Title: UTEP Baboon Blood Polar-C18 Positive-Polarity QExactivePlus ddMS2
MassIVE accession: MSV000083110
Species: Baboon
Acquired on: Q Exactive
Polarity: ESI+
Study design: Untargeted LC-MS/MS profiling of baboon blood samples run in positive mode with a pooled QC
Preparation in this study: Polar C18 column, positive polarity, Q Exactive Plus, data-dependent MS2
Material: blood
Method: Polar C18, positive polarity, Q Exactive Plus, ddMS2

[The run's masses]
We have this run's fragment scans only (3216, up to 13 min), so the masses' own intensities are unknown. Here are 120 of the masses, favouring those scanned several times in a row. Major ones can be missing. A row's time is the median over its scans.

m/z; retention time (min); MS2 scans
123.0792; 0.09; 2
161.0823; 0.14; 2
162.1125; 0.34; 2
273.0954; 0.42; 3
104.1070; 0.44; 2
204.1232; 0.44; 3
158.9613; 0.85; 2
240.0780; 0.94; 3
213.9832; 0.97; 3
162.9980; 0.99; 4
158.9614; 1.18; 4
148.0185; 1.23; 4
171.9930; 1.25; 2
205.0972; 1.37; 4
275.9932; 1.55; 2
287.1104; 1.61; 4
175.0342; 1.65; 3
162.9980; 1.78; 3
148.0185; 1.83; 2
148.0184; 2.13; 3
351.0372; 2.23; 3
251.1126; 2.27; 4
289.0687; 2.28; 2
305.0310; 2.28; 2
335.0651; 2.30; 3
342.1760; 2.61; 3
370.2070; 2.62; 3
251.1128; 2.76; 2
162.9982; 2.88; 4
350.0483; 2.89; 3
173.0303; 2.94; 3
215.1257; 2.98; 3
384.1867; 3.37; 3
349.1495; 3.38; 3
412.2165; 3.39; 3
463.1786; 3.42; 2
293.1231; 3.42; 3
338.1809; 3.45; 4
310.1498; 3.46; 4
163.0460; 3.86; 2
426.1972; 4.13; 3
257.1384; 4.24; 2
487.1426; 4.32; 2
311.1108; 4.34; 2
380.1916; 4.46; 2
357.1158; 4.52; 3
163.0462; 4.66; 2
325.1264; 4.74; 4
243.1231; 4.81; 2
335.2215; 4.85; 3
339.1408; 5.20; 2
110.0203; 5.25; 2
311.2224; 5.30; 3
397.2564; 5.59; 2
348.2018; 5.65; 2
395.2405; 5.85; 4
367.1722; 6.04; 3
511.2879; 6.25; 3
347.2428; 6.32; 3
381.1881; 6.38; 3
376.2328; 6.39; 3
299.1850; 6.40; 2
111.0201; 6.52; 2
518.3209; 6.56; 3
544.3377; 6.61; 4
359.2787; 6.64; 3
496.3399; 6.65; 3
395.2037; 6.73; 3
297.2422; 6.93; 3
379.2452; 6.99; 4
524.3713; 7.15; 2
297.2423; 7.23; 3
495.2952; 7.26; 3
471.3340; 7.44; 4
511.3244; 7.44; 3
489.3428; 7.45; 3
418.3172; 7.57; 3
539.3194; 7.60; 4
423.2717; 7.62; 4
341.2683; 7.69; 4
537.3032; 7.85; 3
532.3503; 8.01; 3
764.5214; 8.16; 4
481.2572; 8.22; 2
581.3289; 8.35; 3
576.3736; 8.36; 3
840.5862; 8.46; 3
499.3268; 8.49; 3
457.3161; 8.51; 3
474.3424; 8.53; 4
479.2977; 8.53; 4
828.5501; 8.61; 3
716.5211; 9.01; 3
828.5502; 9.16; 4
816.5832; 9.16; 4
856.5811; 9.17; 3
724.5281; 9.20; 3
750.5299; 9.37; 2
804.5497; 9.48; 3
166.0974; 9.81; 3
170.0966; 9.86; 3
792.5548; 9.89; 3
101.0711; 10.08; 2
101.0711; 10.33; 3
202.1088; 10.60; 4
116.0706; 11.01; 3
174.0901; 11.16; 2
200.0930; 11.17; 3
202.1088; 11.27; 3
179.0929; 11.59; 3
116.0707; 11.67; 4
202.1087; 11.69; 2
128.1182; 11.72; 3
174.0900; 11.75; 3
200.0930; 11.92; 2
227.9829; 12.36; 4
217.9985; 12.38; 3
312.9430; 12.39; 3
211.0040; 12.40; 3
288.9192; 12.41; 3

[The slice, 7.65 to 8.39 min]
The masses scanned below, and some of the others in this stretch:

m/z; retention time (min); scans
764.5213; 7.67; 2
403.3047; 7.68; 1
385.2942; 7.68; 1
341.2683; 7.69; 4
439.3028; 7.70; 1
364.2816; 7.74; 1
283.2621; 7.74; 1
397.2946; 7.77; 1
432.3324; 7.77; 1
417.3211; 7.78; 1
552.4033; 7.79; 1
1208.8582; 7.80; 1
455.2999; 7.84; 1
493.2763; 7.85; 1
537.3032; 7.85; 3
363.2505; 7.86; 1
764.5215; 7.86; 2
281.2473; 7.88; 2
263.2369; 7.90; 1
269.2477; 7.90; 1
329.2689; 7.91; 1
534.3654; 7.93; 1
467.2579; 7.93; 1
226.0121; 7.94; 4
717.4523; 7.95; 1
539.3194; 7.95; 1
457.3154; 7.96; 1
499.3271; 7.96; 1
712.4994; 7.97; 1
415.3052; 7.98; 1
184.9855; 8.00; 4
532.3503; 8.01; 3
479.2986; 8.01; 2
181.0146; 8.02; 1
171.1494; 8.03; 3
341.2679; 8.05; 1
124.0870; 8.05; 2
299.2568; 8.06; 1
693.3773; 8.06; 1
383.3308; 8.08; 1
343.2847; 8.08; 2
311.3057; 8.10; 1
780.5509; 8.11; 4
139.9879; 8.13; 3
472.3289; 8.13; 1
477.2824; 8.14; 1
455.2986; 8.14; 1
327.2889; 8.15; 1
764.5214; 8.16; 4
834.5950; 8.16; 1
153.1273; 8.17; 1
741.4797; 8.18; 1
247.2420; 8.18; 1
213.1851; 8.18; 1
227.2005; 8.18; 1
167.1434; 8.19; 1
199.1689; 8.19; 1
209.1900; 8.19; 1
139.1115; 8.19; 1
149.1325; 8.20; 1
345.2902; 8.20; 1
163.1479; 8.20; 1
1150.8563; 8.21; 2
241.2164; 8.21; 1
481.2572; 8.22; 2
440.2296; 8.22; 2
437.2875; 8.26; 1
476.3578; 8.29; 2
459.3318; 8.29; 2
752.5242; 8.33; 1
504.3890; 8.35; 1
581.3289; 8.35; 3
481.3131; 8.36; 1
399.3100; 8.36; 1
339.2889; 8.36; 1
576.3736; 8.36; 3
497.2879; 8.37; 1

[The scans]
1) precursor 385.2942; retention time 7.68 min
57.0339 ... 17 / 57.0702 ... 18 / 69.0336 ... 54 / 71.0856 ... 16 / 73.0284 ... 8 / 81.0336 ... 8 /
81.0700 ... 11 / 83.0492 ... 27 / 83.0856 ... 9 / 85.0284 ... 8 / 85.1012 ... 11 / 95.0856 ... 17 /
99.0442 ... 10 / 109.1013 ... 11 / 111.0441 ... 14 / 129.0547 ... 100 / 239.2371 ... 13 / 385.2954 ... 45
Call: Tentatively Span 40, CCCCCCCCCCCCCCCC(=O)OCC(O)C1OCC(O)C1O or a related isomer (C22H42O6, [M+H-H2O]+). Class: Fatty Acyls.
Peaks:
57.0339 C3H5O+
57.0702 C4H9+
69.0336 C4H5O+
71.0856 C5H11+
73.0284 C3H5O2+
81.0336 C5H5O+
81.0700 C6H9+
83.0492 C5H7O+
83.0856 C6H11+
85.0284 C4H5O2+
85.1012 C6H13+
95.0856 C7H11+
99.0442 C5H7O2+
109.1013 C8H13+
111.0441 C6H7O2+
129.0547 C6H9O3+
239.2371 C16H31O+ (loss of C6H10O4)
385.2954 precursor

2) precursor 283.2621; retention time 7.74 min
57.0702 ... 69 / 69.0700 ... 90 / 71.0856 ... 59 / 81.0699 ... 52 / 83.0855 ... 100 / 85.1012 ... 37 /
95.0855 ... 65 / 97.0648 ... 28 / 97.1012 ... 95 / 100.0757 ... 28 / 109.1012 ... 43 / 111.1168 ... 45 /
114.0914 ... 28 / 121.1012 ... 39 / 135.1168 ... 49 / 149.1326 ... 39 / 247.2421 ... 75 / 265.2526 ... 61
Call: Composition C18H35O2+; not identified further. Class: Fatty Acyls.
Peaks:
57.0702 C4H9+
69.0700 C5H9+
71.0856 C5H11+
81.0699 C6H9+
83.0855 C6H11+
85.1012 C6H13+ (loss of C12H22O2)
95.0855 C7H11+ (loss of C11H24O2)
97.0648 C6H9O+ (loss of C12H26O)
97.1012 C7H13+ (loss of C11H22O2)
109.1012 C8H13+ (loss of C10H22O2)
111.1168 C8H15+ (loss of C10H20O2)
121.1012 C9H13+
135.1168 C10H15+
149.1326 C11H17+
247.2421 C18H31+ (loss of 2 H2O)
265.2526 C18H33O+ (loss of H2O)

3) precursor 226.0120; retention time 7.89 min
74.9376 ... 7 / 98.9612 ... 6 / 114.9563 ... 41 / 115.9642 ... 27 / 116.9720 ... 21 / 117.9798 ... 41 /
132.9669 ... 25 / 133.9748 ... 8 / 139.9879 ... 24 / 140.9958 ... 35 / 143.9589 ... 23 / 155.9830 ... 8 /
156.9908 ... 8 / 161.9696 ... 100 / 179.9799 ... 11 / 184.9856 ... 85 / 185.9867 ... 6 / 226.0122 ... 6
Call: Likely inorganic or metal-containing ion.

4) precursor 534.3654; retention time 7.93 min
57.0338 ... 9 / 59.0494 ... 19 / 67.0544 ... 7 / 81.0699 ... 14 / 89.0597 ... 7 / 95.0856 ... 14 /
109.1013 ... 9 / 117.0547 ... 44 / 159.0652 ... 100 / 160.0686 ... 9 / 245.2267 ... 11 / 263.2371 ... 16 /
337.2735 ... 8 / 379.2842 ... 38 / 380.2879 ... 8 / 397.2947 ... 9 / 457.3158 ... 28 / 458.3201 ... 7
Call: C27H52NO9+; most likely C27H48O9 as [M+NH4]+. No structure assigned. Another ion of the same compound would help confirm this.
Peaks:
57.0338 C3H5O+
59.0494 C3H7O+
67.0544 C5H7+
81.0699 C6H9+
89.0597 C4H9O2+
95.0856 C7H11+
109.1013 C8H13+
117.0547 C5H9O3+
159.0652 C7H11O4+
245.2267 C18H29+
263.2371 C18H31O+
337.2735 C21H37O3+ (loss of C6H15NO6)
397.2947 C23H41O5+ (loss of C4H11NO4)
457.3158 C25H45O7+ (loss of C2H7NO2)

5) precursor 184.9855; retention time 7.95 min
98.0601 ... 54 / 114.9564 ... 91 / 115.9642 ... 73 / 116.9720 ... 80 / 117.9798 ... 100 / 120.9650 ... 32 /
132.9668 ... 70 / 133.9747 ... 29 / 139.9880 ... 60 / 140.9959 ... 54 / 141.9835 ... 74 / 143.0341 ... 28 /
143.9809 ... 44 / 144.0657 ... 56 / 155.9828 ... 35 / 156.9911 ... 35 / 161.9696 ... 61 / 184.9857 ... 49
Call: Likely inorganic or metal-containing ion.

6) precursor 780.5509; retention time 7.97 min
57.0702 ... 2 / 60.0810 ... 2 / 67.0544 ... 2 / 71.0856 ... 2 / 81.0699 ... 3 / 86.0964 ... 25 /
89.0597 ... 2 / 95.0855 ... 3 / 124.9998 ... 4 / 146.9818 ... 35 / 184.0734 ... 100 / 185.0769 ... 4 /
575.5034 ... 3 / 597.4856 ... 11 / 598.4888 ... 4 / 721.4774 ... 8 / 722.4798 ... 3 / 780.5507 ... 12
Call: Probably PC 36:5, C44H78NO8P, as [M+H]+.
Peaks:
86.0964 C5H12N+
124.9998 C2H6O4P+
184.0734 C5H15NO4P+
780.5507 precursor

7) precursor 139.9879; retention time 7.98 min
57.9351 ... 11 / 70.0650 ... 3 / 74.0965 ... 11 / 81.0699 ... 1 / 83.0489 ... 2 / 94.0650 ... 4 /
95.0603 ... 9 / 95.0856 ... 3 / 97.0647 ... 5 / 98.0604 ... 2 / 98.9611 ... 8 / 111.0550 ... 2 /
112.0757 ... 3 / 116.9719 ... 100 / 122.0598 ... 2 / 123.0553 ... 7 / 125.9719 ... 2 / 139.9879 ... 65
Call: Likely inorganic or metal-containing ion. A better scan would help confirm this.

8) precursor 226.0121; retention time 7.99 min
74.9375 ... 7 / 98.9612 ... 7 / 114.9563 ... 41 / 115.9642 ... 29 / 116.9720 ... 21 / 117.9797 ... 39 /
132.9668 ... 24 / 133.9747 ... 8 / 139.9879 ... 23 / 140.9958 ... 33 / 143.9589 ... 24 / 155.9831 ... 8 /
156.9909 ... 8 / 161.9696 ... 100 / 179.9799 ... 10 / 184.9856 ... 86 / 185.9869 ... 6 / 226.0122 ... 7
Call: Likely inorganic or metal-containing ion.

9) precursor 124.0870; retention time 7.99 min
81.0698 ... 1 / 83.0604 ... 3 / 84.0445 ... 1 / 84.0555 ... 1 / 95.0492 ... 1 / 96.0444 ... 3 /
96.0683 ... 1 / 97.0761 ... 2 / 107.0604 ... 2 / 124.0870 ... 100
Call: Composition C6H10N3+; not identified further. Class: Diazines.
Peaks:
83.0604 C4H7N2+ (loss of C2H3N)
84.0555 C3H6N3+ (loss of C3H4)
97.0761 C5H9N2+ (loss of HCN)
107.0604 C6H7N2+ (loss of NH3)
124.0870 precursor

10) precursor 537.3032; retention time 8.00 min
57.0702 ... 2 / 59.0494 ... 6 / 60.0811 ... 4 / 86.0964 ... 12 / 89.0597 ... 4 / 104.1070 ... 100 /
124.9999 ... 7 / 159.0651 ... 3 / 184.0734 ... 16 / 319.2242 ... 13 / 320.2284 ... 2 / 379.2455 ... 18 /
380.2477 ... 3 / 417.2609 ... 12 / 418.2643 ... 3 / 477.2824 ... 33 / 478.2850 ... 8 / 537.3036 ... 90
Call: Precursor loses C2H4O2 to 477.2824. By mass alone: 104.1070 C5H14NO+, 86.0964 C5H12N+, 59.0494 C3H7O+. No confident formula. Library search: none.

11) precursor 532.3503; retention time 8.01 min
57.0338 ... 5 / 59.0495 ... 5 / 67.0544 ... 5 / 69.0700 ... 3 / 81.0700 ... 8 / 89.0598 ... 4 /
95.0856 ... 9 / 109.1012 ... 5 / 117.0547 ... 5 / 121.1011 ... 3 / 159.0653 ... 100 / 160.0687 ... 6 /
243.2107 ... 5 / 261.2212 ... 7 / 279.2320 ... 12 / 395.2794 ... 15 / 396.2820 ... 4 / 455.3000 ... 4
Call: C27H50NO9+; most likely C27H46O9 as [M+NH4]+. No structure assigned. Another ion of the same compound would help confirm this.
Peaks:
57.0338 C3H5O+
59.0495 C3H7O+
67.0544 C5H7+
81.0700 C6H9+
89.0598 C4H9O2+
95.0856 C7H11+
109.1012 C8H13+
117.0547 C5H9O3+
159.0653 C7H11O4+
243.2107 C18H27+
261.2212 C18H29O+
279.2320 C18H31O2+
395.2794 C23H39O5+ (loss of C4H11NO4)
455.3000 C25H43O7+ (loss of C2H7NO2)

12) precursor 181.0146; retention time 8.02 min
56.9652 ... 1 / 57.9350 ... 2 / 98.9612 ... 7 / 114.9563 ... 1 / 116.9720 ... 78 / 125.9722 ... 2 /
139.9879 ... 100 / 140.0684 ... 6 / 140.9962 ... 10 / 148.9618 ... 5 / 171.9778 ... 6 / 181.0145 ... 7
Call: Likely inorganic or metal-containing ion.

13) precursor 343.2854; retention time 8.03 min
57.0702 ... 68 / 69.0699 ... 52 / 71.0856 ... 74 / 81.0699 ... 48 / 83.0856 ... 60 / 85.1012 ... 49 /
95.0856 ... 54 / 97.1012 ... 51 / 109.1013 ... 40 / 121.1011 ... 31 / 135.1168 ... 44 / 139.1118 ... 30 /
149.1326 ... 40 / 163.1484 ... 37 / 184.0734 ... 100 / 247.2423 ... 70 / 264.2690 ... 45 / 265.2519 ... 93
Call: By mass alone: 139.1118 C9H15O+, 135.1168 C10H15+, 121.1011 C9H13+, 109.1013 C8H13+, 97.1012 C7H13+, 95.0856 C7H11+, 85.1012 C6H13+, 83.0856 C6H11+, 81.0699 C6H9+, 71.0856 C5H11+, 69.0699 C5H9+, 57.0702 C4H9+. No confident formula. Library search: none.

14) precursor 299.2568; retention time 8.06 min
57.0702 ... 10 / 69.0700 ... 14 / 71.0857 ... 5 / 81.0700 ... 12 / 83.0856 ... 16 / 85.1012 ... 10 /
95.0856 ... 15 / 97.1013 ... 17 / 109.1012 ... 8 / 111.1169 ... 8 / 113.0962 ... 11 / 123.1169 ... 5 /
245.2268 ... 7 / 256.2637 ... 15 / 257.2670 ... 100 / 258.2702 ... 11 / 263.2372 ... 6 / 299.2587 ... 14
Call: Composition C18H35O3+; not identified further. Much of the strong signal is not assigned to this ion.

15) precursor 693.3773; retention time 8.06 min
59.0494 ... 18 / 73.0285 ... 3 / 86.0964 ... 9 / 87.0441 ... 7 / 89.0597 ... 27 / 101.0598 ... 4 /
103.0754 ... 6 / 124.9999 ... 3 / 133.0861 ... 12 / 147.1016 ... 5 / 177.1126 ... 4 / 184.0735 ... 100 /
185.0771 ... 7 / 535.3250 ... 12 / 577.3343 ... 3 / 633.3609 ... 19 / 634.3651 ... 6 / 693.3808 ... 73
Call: By mass alone: 133.0861 C6H13O3+, 103.0754 C5H11O2+, 89.0597 C4H9O2+, 87.0441 C4H7O2+, 86.0964 C5H12N+, 59.0494 C3H7O+. No confident formula. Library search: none.

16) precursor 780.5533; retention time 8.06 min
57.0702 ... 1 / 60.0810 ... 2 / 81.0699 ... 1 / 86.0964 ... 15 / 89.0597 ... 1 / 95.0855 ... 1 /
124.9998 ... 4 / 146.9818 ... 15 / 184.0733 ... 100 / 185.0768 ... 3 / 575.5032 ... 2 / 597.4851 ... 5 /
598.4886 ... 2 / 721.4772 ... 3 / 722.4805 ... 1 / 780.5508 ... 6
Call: Probably PC 36:5, C44H78NO8P, as [M+H]+.
Peaks:
86.0964 C5H12N+
124.9998 C2H6O4P+
184.0733 C5H15NO4P+
597.4851 C32H70O7P+ (loss of C12H9NO)
780.5508 precursor

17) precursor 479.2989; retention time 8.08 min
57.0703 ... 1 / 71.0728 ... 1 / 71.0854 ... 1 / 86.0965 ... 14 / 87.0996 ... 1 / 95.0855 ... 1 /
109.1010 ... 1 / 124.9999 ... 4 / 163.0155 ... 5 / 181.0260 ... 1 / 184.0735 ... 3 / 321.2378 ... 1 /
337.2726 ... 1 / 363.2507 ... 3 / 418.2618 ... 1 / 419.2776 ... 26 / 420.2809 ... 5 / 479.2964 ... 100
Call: Precursor loses C2H4O2 to 419.2776. By mass alone: 95.0855 C7H11+, 86.0965 C5H12N+, 57.0703 C4H9+. No confident formula. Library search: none.

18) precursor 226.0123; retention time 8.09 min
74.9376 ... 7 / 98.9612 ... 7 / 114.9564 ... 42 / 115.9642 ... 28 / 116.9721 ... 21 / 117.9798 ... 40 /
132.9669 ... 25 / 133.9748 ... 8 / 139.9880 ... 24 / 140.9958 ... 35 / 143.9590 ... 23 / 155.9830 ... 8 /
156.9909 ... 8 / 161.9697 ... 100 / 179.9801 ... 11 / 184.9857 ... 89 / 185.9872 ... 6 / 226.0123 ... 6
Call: Likely inorganic or metal-containing ion.

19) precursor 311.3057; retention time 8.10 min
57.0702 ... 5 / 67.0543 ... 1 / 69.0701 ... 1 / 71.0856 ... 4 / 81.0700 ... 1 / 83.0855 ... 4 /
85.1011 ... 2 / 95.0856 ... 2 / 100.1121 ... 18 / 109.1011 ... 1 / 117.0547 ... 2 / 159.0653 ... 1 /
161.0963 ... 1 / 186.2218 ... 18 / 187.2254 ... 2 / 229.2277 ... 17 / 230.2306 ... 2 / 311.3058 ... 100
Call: Likely 1-cyclohexyl-3-dodecylurea, CCCCCCCCCCCCNC(=O)NC1CCCCC1 or a close isomer (C19H38N2O, [M+H]+). Class: Organic carbonic acids and derivatives.
Peaks:
57.0702 C4H9+
67.0543 C5H7+
69.0701 C5H9+
71.0856 C5H11+
81.0700 C6H9+
83.0855 C6H11+
85.1011 C6H13+
95.0856 C7H11+
100.1121 C6H14N+
109.1011 C8H13+
186.2218 C12H28N+ (loss of C7H11NO)
229.2277 C13H29N2O+ (loss of C6H10)
311.3058 precursor

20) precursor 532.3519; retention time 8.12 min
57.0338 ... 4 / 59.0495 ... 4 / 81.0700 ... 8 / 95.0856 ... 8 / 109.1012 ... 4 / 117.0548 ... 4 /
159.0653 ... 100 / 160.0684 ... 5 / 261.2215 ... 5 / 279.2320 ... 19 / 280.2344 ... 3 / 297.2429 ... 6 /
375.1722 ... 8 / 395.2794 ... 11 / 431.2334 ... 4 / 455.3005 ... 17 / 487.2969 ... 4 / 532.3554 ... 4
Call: By mass alone: 159.0653 C7H11O4+, 95.0856 C7H11+, 81.0700 C6H9+. No confident formula. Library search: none.

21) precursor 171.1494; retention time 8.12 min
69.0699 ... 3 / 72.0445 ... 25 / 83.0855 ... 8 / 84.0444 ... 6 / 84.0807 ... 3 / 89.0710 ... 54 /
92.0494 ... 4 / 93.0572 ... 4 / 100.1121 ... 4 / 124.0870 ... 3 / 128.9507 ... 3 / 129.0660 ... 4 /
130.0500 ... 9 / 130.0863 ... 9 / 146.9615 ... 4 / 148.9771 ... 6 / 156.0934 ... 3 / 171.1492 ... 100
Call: C9H19N2O+; most likely C9H18N2O as [M+H]+. No structure assigned.
Chance of each structure for C9H18N2O [M+H]+:
0.14 3-Cyclohexyl-1,1-dimethylurea, CN(C)C(=O)NC1CCCCC1
0.86 not listed
Peaks:
69.0699 C5H9+ (loss of C4H10N2O)
72.0445 C3H6NO+ (loss of C6H13N)
83.0855 C6H11+ (loss of C3H8N2O)
84.0444 C4H6NO+ (loss of C5H13N)
84.0807 C5H10N+ (loss of C4H9NO)
89.0710 C3H9N2O+ (loss of C6H10)
92.0494 C6H6N+
100.1121 C6H14N+ (loss of C3H5NO)
171.1492 precursor

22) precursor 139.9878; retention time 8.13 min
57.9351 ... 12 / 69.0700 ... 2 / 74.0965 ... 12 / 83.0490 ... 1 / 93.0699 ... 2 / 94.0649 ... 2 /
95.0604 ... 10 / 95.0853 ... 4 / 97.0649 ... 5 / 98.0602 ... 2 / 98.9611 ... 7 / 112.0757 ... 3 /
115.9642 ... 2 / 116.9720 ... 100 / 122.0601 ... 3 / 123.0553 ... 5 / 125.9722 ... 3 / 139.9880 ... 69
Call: Likely inorganic or metal-containing ion. A better scan would help confirm this.

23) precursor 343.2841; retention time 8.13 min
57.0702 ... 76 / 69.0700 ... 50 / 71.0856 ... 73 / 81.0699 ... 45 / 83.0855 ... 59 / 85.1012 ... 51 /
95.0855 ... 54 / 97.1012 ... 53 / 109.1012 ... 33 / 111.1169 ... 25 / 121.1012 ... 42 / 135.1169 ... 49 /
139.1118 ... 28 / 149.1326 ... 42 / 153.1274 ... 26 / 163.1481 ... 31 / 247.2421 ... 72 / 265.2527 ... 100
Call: Tentatively 9-acetyloxyoctadecanoic acid, CCCCCCCCCC(CCCCCCCC(=O)O)OC(C)=O or a related isomer (C20H38O4, [M+H]+). Class: Fatty Acyls.
Chance of each structure for C20H38O4 [M+H]+:
0.05 9-acetyloxyoctadecanoic acid, CCCCCCCCCC(CCCCCCCC(=O)O)OC(C)=O
0.05 12-acetyloxyoctadecanoic acid, CCCCCCC(CCCCCCCCCCC(=O)O)OC(C)=O
0.05 8-acetyloxyoctadecanoic acid, CCCCCCCCCCC(CCCCCCC(=O)O)OC(C)=O
0.03 10-acetyloxyoctadecanoic acid, CCCCCCCCC(CCCCCCCCC(=O)O)OC(C)=O
0.82 not listed
Peaks:
57.0702 C4H9+
69.0700 C5H9+
71.0856 C5H11+
81.0699 C6H9+
83.0855 C6H11+
85.1012 C6H13+
95.0855 C7H11+
97.1012 C7H13+
109.1012 C8H13+
111.1169 C8H15+
121.1012 C9H13+
135.1169 C10H15+
139.1118 C9H15O+
149.1326 C11H17+
153.1274 C10H17O+ (loss of C10H22O3)
163.1481 C12H19+
247.2421 C18H31+
265.2527 C18H33O+ (loss of C2H6O3)

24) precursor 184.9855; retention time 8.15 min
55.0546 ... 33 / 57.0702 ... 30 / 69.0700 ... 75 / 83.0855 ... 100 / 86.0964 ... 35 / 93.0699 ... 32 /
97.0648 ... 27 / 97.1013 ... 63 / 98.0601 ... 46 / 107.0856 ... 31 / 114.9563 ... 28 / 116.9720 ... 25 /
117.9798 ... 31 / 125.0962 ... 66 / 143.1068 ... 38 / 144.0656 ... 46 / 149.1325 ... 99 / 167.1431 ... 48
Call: Likely inorganic or metal-containing ion. A better scan would help confirm this.

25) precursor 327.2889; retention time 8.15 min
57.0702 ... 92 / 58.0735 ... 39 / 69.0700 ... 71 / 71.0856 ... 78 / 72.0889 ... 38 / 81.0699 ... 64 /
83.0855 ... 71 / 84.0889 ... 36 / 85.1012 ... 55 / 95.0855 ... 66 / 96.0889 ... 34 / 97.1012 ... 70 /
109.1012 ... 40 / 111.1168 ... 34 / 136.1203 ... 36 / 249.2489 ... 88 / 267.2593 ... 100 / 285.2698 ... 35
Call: By mass alone: 111.1168 C8H15+, 109.1012 C8H13+, 97.1012 C7H13+, 95.0855 C7H11+, 85.1012 C6H13+, 83.0855 C6H11+, 81.0699 C6H9+, 71.0856 C5H11+, 69.0700 C5H9+, 57.0702 C4H9+. No confident formula. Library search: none.

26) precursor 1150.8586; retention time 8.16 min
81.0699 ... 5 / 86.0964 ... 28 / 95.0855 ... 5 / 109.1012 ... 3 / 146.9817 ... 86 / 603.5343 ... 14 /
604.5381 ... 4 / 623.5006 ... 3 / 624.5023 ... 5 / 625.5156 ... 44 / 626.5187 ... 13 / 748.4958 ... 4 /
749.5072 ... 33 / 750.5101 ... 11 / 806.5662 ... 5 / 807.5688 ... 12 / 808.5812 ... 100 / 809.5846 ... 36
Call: By mass alone: 95.0855 C7H11+, 86.0964 C5H12N+, 81.0699 C6H9+. No confident formula. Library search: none.

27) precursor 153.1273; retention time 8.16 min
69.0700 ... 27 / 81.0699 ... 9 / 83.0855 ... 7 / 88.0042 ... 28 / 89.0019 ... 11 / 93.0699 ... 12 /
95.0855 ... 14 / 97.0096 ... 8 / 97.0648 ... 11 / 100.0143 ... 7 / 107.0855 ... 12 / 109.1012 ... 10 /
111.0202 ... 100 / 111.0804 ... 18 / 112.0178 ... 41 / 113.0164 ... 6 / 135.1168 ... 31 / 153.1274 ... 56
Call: Best ion formula, uncertain: C10H17O+.

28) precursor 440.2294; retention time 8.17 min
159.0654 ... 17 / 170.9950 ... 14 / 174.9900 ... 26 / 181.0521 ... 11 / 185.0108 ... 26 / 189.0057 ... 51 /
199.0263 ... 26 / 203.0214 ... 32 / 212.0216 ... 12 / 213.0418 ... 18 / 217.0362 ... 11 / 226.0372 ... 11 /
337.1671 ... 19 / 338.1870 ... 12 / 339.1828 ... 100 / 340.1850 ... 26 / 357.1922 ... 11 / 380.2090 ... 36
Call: Precursor loses C2H4O2 to 380.2090. By mass alone: 159.0654 C7H11O4+. No confident formula. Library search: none.

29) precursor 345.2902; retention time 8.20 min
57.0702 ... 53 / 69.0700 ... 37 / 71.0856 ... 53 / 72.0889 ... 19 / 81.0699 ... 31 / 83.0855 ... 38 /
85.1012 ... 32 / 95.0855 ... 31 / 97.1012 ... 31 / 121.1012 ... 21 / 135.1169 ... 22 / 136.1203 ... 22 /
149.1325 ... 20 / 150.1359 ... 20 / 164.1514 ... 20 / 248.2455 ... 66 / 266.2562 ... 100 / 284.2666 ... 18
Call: By mass alone: 149.1325 C11H17+, 135.1169 C10H15+, 121.1012 C9H13+, 97.1012 C7H13+, 95.0855 C7H11+, 85.1012 C6H13+, 83.0855 C6H11+, 81.0699 C6H9+, 71.0856 C5H11+, 69.0700 C5H9+, 57.0702 C4H9+. No confident formula. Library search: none.

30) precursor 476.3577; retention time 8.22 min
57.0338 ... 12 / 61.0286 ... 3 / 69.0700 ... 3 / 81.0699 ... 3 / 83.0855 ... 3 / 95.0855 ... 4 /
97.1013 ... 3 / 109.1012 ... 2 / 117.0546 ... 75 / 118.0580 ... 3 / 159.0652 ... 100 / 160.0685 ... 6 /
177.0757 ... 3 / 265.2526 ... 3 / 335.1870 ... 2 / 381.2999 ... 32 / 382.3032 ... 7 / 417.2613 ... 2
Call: Best ion formula, uncertain: C25H50NO7+.
Peaks:
57.0338 C3H5O+
117.0546 C5H9O3+
159.0652 C7H11O4+
381.2999 C23H41O4+

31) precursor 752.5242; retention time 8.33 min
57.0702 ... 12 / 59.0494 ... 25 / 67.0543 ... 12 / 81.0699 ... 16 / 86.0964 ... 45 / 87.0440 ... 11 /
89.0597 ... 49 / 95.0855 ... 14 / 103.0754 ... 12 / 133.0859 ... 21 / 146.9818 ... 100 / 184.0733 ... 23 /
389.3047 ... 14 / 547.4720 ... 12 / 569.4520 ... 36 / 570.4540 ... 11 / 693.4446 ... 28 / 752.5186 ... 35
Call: By mass alone: 133.0859 C6H13O3+, 103.0754 C5H11O2+, 95.0855 C7H11+, 89.0597 C4H9O2+, 87.0440 C4H7O2+, 86.0964 C5H12N+, 81.0699 C6H9+, 67.0543 C5H7+, 59.0494 C3H7O+, 57.0702 C4H9+. No confident formula. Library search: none.

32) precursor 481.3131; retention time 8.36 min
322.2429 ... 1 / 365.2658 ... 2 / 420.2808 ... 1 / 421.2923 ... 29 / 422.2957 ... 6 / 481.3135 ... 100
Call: Tentatively CCCCCCCCCCCCCCCC(CC(=O)OC(CO)COC(C)=O)OC(C)=O or a related isomer (C25H46O7, [M+Na]+). Class: Fatty Acyls.
Chance of each structure for C25H46O7 [M+Na]+:
0.16 CCCCCCCCCCCCCCCC(CC(=O)OC(CO)COC(C)=O)OC(C)=O
0.84 not listed
Peaks:
365.2658 C20H38NaO4+ (loss of C5H8O3)
421.2923 C23H42NaO5+ (loss of C2H4O2)
481.3135 precursor

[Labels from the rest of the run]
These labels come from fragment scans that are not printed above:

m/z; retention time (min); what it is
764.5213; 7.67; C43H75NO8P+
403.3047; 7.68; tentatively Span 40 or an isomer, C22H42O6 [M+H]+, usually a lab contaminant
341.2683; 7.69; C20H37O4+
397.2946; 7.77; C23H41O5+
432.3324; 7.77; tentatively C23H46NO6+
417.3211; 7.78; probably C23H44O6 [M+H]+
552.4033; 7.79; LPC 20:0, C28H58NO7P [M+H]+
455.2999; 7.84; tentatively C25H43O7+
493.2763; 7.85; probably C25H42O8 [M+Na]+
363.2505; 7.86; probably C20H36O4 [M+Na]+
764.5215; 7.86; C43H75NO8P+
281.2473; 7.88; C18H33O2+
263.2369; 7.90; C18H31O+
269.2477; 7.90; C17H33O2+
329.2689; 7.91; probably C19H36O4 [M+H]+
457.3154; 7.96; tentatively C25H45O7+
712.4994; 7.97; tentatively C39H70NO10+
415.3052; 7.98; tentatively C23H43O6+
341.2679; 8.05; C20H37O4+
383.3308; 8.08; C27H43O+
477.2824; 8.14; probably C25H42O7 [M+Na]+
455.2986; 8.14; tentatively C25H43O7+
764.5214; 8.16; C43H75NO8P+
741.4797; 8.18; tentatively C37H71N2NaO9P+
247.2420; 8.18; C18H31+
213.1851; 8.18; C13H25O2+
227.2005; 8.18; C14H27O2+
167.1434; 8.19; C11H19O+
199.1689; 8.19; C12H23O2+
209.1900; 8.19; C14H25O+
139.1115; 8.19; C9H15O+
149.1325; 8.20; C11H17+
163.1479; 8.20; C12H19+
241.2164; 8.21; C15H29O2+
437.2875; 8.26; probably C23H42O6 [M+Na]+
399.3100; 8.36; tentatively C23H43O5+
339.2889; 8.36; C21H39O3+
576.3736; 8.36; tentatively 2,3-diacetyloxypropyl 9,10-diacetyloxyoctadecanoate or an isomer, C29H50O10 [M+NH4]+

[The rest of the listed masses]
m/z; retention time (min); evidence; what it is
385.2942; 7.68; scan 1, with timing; probably [M+H-H2O]+ of the molecule that gives 403.3047 (tentatively Span 40 or an isomer), usually a lab contaminant
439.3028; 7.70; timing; probably [M+Na]+ of the molecule that gives 417.3211 (C23H44O6)
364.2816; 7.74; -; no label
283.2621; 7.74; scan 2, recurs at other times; C18H35O2+ (perhaps background, or a peak's tail)
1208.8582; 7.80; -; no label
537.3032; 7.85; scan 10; no label
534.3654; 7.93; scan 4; probably C27H48O9 [M+NH4]+
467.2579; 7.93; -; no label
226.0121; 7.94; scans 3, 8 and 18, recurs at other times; probably an inorganic or metal-containing ion (perhaps background, or a peak's tail)
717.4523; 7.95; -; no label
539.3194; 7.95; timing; probably [M+Na]+ of the molecule that gives 534.3654 (C27H48O9)
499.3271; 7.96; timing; probably [M+H-H2O]+ of the molecule that gives 534.3654 (C27H48O9)
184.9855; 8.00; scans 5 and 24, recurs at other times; probably an inorganic or metal-containing ion (perhaps background, or a peak's tail)
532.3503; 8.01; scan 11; probably C27H46O9 [M+NH4]+
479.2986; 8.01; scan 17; no label
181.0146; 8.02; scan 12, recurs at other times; probably an inorganic or metal-containing ion (perhaps background, or a peak's tail)
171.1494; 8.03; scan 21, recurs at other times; probably C9H18N2O [M+H]+ (perhaps background, or a peak's tail)
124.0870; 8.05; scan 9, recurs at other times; C6H10N3+ (perhaps background, or a peak's tail)
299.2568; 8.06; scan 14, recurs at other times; probably C18H35O3+ (the spectrum may be mixed) (perhaps background, or a peak's tail)
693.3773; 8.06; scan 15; no label
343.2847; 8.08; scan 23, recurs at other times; tentatively 9-acetyloxyoctadecanoic acid or an isomer, C20H38O4 [M+H]+ (perhaps background, or a peak's tail)
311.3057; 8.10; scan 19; likely 1-cyclohexyl-3-dodecylurea or an isomer, C19H38N2O [M+H]+, usually a lab contaminant
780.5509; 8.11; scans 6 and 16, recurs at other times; likely PC 36:5, C44H78NO8P [M+H]+ (perhaps background, or a peak's tail)
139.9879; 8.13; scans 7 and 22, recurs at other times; probably an inorganic or metal-containing ion (perhaps background, or a peak's tail)
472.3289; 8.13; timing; probably [M+NH4]+ of the molecule that gives 477.2824 (C25H42O7)
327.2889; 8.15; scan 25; no label
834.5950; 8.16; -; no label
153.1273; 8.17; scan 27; tentatively C10H17O+
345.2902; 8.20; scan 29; no label
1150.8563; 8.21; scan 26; no label
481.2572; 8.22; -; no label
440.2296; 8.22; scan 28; no label
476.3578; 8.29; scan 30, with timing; probably [M+NH4]+ of the molecule that gives 481.3131 (C25H46O7)
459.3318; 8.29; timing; probably [M+H]+ of the molecule that gives 481.3131 (C25H46O7)
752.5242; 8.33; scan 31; no label
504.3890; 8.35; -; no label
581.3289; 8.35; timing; probably [M+Na]+ of the molecule that gives 576.3736 (C29H50O10)
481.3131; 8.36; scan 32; tentatively CCCCCCCCCCCCCCCC(CC(=O)OC(CO)COC(C)=O)OC(C)=O or an isomer, C25H46O7 [M+Na]+
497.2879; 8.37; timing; probably [M+K]+ of the molecule that gives 481.3131 (C25H46O7)

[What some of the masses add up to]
- At 7.68 min, 2 masses probably come from one molecule, tentatively Span 40 or an isomer (C22H42O6), usually a lab contaminant: 403.3047 [M+H]+ and 385.2942 [M+H-H2O]+.
- At 7.78 min, 2 masses probably come from one molecule, C23H44O6: 417.3211 [M+H]+ and 439.3028 [M+Na]+.
- At 7.93 min, 3 masses probably come from one molecule, C27H48O9: 534.3654 [M+NH4]+, 539.3194 [M+Na]+ and 499.3271 [M+H-H2O]+.
- At 8.14 min, 2 masses probably come from one molecule, C25H42O7: 477.2824 [M+Na]+ and 472.3289 [M+NH4]+.
- At 8.36 min, 4 masses probably come from one molecule, tentatively CCCCCCCCCCCCCCCC(CC(=O)OC(CO)COC(C)=O)OC(C)=O or an isomer (C25H46O7): 481.3131 [M+Na]+, 459.3318 [M+H]+, 476.3578 [M+NH4]+ and 497.2879 [M+K]+.
- At 8.36 min, 2 masses probably come from one molecule, tentatively 2,3-diacetyloxypropyl 9,10-diacetyloxyoctadecanoate or an isomer (C29H50O10): 576.3736 [M+NH4]+ and 581.3289 [M+Na]+.